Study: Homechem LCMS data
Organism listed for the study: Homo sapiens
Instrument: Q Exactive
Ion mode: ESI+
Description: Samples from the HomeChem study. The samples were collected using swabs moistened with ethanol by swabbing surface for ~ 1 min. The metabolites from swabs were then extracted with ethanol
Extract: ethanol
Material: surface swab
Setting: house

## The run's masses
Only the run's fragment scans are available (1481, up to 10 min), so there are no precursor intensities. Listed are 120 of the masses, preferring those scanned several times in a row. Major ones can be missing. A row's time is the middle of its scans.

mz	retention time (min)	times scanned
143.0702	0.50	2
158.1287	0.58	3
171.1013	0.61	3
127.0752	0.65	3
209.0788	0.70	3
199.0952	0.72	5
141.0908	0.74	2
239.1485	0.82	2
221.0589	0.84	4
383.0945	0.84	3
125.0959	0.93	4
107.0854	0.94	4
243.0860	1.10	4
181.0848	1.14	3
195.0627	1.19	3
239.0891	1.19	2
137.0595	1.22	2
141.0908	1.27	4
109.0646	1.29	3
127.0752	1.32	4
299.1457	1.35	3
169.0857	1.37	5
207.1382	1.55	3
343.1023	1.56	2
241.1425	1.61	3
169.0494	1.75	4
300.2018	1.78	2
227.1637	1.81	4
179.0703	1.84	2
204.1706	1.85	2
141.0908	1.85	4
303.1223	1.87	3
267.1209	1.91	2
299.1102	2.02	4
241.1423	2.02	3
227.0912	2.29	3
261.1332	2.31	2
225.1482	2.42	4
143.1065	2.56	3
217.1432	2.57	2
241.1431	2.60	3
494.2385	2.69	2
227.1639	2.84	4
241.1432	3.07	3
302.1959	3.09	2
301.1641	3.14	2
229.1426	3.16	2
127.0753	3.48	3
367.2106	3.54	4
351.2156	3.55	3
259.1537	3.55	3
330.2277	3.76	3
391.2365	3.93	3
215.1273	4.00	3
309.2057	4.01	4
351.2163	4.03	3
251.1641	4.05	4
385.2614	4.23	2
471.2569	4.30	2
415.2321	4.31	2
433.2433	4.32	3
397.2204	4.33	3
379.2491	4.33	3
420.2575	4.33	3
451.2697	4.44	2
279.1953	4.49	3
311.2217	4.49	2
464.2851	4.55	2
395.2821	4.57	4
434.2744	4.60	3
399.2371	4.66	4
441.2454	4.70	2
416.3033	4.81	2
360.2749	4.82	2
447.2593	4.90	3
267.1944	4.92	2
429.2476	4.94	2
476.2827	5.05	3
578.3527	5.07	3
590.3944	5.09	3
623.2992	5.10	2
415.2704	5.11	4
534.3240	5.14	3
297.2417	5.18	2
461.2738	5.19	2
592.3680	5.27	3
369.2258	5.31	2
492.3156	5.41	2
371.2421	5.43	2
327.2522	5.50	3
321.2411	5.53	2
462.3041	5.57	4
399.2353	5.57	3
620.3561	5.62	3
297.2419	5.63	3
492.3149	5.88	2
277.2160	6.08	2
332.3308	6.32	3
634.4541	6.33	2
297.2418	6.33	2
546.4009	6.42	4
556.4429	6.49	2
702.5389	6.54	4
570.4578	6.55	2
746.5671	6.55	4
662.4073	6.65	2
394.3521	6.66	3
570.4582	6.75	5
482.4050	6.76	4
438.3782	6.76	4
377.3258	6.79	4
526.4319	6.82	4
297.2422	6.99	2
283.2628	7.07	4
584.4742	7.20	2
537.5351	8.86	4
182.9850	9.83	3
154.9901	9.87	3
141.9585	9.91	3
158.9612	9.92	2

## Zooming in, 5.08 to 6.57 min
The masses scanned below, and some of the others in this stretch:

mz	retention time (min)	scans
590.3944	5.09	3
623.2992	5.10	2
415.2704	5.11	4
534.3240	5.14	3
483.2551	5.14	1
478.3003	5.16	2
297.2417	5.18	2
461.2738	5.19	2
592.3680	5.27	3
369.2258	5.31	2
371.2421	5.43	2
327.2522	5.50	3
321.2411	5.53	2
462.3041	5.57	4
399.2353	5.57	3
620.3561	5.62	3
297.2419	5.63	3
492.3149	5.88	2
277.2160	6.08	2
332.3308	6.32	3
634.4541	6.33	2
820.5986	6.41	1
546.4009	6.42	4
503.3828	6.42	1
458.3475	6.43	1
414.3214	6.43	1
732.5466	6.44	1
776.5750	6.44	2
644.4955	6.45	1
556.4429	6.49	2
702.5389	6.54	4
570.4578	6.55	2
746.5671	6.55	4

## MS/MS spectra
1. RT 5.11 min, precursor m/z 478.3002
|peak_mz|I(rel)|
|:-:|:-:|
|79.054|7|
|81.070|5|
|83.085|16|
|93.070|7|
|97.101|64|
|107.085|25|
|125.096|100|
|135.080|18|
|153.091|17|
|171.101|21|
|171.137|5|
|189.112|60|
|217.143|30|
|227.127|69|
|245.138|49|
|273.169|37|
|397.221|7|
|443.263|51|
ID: Likely formula C23H40O9 ([M+NH4]+, ion C23H44NO9+). Confidence 0.99. Likely class: Glycerolipids.
Structure candidates for C23H40O9 [M+NH4]+, most likely first:
  CCOC(=O)CCCCCCCC(=O)OCC(O)COC(=O)CCCCCCCC(=O)O (in silico): 0.08
  CCOC(=O)CCCCCCCC(=O)OCC(CO)OC(=O)CCCCCCCC(=O)O (in silico): 0.06
  CCOC(=O)CCCCCCCC(=O)OC(CO)COC(=O)CCCCCCCC(=O)O (in silico): 0.03
  none of these: 0.83
Peak assignments:
  79.054: C6H7+
  81.070: C6H9+
  83.085: C6H11+
  93.070: C7H9+
  97.101: C7H13+
  107.085: C8H11+
  153.091: C9H13O2+
  171.101: C9H15O3+
  171.137: C10H19O2+
  189.112: C9H17O4+
  217.143: C11H21O4+
  227.127: C12H19O4+
  245.138: C12H21O5+
  273.169: C14H25O5+
  397.221: C21H33O7+
  443.263: C23H39O8+ loss of H2O + NH3

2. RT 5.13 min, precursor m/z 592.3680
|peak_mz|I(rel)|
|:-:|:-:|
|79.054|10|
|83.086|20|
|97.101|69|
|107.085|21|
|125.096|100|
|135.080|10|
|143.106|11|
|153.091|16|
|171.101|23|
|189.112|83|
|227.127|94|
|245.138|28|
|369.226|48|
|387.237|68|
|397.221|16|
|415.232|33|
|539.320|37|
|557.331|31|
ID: Likely formula C29H50O11 ([M+NH4]+, ion C29H54NO11+). Confidence 0.99.
Peak assignments:
  79.054: C6H7+
  83.086: C6H11+
  97.101: C7H13+
  107.085: C8H11+
  143.106: C8H15O2+
  153.091: C9H13O2+
  171.101: C9H15O3+
  189.112: C9H17O4+
  227.127: C12H19O4+
  245.138: C12H21O5+
  369.226: C20H33O6+
  387.237: C20H35O7+
  415.232: C21H35O8+ loss of C8H19NO3
  539.320: C29H47O9+ loss of 2 H2O + NH3
  557.331: C29H49O10+ loss of H2O + NH3

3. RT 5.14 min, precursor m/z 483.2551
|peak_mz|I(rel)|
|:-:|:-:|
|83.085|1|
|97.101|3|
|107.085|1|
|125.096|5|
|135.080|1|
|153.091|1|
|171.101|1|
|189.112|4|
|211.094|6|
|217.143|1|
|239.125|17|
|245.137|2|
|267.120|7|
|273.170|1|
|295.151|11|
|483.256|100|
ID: Elutes with scan 1, and the two masses fit one molecule, C23H40O9, as [M+NH4]+ there and [M+Na]+ here. That would make the ion C23H40NaO9+.
Structure candidates for C23H40O9 [M+Na]+, most likely first:
  CCOC(=O)CCCCCCCC(=O)OCC(CO)OC(=O)CCCCCCCC(=O)O (in silico): 0.07
  CCOC(=O)CCCCCCCC(=O)OCC(O)COC(=O)CCCCCCCC(=O)O (in silico): 0.03
  none of these: 0.90
Peak assignments:
  83.085: C6H11+
  97.101: C7H13+
  107.085: C8H11+
  153.091: C9H13O2+
  171.101: C9H15O3+
  189.112: C9H17O4+
  211.094: C9H16NaO4+
  217.143: C11H21O4+
  239.125: C11H20NaO4+
  245.137: C12H21O5+
  267.120: C12H20NaO5+
  273.170: C14H25O5+
  295.151: C14H24NaO5+ loss of C9H16O4
  483.256: C23H40NaO9+ (precursor)

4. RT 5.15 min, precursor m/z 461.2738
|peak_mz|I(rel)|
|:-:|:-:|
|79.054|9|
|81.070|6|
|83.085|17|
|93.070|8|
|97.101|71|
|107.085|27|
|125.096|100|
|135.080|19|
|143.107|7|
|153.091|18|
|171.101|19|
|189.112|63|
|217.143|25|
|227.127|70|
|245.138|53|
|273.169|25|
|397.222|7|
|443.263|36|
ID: Elutes with scan 1, and together they fit one molecule, C23H40O9, as [M+NH4]+ there and [M+H]+ here. That would make the ion C23H41O9+.
Peak assignments:
  79.054: C6H7+
  81.070: C6H9+
  83.085: C6H11+
  93.070: C7H9+
  97.101: C7H13+
  107.085: C8H11+
  143.107: C8H15O2+
  153.091: C9H13O2+
  171.101: C9H15O3+
  189.112: C9H17O4+
  217.143: C11H21O4+
  227.127: C12H19O4+
  245.138: C12H21O5+
  273.169: C14H25O5+ loss of C9H16O4
  397.222: C21H33O7+
  443.263: C23H39O8+ loss of H2O

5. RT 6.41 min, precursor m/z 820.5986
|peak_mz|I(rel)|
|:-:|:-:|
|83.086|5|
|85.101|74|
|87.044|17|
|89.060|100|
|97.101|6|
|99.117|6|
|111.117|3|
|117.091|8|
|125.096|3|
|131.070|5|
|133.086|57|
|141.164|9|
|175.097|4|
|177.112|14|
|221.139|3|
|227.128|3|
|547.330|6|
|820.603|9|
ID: Likely formula C40H82O15 ([M+NH4]+, ion C40H86NO15+). Confidence 0.84.
Peak assignments:
  83.086: C6H11+
  85.101: C6H13+
  87.044: C4H7O2+
  89.060: C4H9O2+
  97.101: C7H13+
  99.117: C7H15+
  117.091: C6H13O2+
  131.070: C6H11O3+
  133.086: C6H13O3+
  141.164: C10H21+
  177.112: C8H17O4+
  547.330: C24H51O13+
  820.603: C40H86NO15+ (precursor)

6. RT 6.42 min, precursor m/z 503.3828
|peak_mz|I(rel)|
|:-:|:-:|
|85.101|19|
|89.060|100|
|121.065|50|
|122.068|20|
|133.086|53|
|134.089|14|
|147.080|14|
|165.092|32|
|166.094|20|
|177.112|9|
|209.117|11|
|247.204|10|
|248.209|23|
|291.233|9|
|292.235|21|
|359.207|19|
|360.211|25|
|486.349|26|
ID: Fragments with one fitting formula: 165.092 C10H13O2+, 133.086 C6H13O3+, 121.065 C8H9O+, 89.060 C4H9O2+, 85.101 C6H13+. Often a marker: 133.086 (polyethylene glycol unit), 89.060 (polyethylene glycol unit); isomers are possible.

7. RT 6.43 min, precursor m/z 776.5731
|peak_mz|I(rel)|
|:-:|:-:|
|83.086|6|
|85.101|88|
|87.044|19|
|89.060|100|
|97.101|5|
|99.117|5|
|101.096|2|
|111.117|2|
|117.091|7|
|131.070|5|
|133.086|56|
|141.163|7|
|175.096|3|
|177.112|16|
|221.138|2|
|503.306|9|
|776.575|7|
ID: Likely formula C38H78O14 ([M+NH4]+, ion C38H82NO14+). Confidence 0.88. Likely class: Organooxygen compounds.
Peak assignments:
  83.086: C6H11+
  85.101: C6H13+
  87.044: C4H7O2+
  89.060: C4H9O2+
  97.101: C7H13+
  99.117: C7H15+
  117.091: C6H13O2+
  131.070: C6H11O3+
  133.086: C6H13O3+
  141.163: C10H21+
  177.112: C8H17O4+
  503.306: C22H47O12+
  776.575: C38H82NO14+ (precursor)

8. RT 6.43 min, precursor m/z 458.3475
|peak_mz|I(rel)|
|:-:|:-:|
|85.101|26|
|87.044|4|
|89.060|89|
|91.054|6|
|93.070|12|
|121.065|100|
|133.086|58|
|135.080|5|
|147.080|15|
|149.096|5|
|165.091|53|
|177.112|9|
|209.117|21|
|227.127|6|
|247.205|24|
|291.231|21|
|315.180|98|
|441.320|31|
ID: Likely formula C25H44O6 ([M+NH4]+, ion C25H48NO6+). Confidence 1.00. Likely class: Benzene and substituted derivatives.
Structure candidates for C25H44O6 [M+NH4]+, most likely first:
  CCCCCCC(C)(C)c1ccc(OCCOCCOCCOCCOCCO)cc1: 0.28
  CCCCCCCCCc1ccc(OCCOCCOCCOCCOCCO)cc1: 0.14
  none of these: 0.58
Peak assignments:
  85.101: C6H13+
  87.044: C4H7O2+
  91.054: C7H7+
  93.070: C7H9+
  121.065: C8H9O+
  147.080: C10H11O+
  149.096: C10H13O+
  165.091: C10H13O2+
  209.117: C12H17O3+
  227.127: C12H19O4+
  247.205: C17H27O+
  315.180: C16H27O6+ loss of C9H21N
  441.320: C25H45O6+ loss of NH3

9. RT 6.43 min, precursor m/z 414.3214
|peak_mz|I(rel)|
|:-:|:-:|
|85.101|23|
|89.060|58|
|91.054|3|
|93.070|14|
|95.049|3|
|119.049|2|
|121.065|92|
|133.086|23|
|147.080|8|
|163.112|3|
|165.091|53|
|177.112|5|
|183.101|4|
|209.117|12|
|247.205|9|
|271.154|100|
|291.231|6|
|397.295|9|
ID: Likely formula C23H40O5 ([M+NH4]+, ion C23H44NO5+). Confidence 1.00.
Peak assignments:
  85.101: C6H13+
  93.070: C7H9+
  121.065: C8H9O+
  147.080: C10H11O+
  165.091: C10H13O2+
  183.101: C10H15O3+
  209.117: C12H17O3+
  271.154: C14H23O5+ loss of C9H21N
  397.295: C23H41O5+ loss of NH3

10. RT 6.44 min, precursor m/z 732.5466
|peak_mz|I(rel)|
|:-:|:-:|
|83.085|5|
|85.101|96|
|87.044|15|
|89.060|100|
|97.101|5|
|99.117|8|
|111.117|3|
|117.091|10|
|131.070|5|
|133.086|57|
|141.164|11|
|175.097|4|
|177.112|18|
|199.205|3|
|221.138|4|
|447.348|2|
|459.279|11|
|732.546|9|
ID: [M+NH4]+ of C36H74O13; a weak lead is CCCCCCCCCCCCOCCOCCOCCOCCOCCOCCOCCOCCOCCOCCOCCOCCO or something close to it. Confidence 0.53. Likely class: Organooxygen compounds.
Peak assignments:
  83.085: C6H11+
  85.101: C6H13+
  87.044: C4H7O2+
  89.060: C4H9O2+
  97.101: C7H13+
  99.117: C7H15+
  117.091: C6H13O2+
  131.070: C6H11O3+
  133.086: C6H13O3+
  141.164: C10H21+
  175.097: C8H15O4+
  177.112: C8H17O4+
  459.279: C20H43O11+
  732.546: C36H78NO13+ (precursor)

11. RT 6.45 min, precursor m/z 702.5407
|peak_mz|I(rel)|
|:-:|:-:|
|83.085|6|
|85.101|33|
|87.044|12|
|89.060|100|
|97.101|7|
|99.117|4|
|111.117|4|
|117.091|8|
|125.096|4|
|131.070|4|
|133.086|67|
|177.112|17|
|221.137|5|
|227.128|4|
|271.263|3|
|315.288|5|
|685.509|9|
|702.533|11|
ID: Fragments with one fitting formula: 133.086 C6H13O3+, 117.091 C6H13O2+, 97.101 C7H13+, 89.060 C4H9O2+, 87.044 C4H7O2+, 85.101 C6H13+, 83.085 C6H11+. Often a marker: 133.086 (polyethylene glycol unit), 89.060 (polyethylene glycol unit); isomers are possible.

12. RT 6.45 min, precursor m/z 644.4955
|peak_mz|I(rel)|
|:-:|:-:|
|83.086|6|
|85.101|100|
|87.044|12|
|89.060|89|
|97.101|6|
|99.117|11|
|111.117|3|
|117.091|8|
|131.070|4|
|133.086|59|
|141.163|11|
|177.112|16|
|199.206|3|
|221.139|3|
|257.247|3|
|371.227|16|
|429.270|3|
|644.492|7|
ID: [M+NH4]+ of C32H66O11; a weak lead is CCCCCCCCCCCCOCCOCCOCCOCCOCCOCCOCCOCCOCCOCCO or something close to it. Confidence 0.52. Likely class: Organooxygen compounds.
Peak assignments:
  83.086: C6H11+
  85.101: C6H13+
  87.044: C4H7O2+
  89.060: C4H9O2+
  97.101: C7H13+
  99.117: C7H15+
  117.091: C6H13O2+
  133.086: C6H13O3+
  141.163: C10H21+
  177.112: C8H17O4+
  371.227: C16H35O9+
  644.492: C32H70NO11+ (precursor)

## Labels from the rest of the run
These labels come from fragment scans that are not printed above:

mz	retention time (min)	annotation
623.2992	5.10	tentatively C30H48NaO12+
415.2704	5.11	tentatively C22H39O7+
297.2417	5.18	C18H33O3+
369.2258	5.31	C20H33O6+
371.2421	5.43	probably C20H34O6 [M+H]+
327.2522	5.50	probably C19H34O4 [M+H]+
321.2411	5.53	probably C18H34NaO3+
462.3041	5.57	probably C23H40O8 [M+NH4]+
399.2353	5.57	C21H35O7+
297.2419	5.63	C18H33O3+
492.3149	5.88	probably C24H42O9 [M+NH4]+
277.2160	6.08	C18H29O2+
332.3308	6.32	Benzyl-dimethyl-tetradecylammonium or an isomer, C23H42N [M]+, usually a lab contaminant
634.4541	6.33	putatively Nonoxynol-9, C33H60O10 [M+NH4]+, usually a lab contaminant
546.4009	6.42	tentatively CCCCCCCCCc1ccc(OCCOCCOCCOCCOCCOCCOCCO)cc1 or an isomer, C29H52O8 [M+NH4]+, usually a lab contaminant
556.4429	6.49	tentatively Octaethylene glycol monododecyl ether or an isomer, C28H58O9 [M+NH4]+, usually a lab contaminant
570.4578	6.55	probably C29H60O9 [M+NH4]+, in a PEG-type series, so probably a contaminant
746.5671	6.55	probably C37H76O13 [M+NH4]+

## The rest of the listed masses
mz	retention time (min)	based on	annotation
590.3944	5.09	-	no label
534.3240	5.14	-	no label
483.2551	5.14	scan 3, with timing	probably [M+Na]+ of the molecule that gives 461.2738 (C23H40O9)
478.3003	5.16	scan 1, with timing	probably [M+NH4]+ of the molecule that gives 461.2738 (C23H40O9)
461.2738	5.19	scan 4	probably C23H40O9 [M+H]+
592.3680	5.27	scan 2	probably C29H50O11 [M+NH4]+
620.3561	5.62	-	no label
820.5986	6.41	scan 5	probably C40H82O15 [M+NH4]+, in a PEG-type series, so probably a contaminant
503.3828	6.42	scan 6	no label
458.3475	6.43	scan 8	probably C25H44O6 [M+NH4]+, in a PEG-type series, so probably a contaminant
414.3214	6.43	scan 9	probably C23H40O5 [M+NH4]+, in a PEG-type series, so probably a contaminant
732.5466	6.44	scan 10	tentatively CCCCCCCCCCCCOCCOCCOCCOCCOCCOCCOCCOCCOCCOCCOCCOCCO or an isomer, C36H74O13 [M+NH4]+, usually a lab contaminant
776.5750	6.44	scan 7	probably C38H78O14 [M+NH4]+, in a PEG-type series, so probably a contaminant
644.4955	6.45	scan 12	tentatively CCCCCCCCCCCCOCCOCCOCCOCCOCCOCCOCCOCCOCCOCCO or an isomer, C32H66O11 [M+NH4]+, usually a lab contaminant
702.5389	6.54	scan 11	no label

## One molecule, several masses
- At 5.19 min, 3 masses probably come from one molecule, C23H40O9: 461.2738 [M+H]+, 483.2551 [M+Na]+ and 478.3003 [M+NH4]+.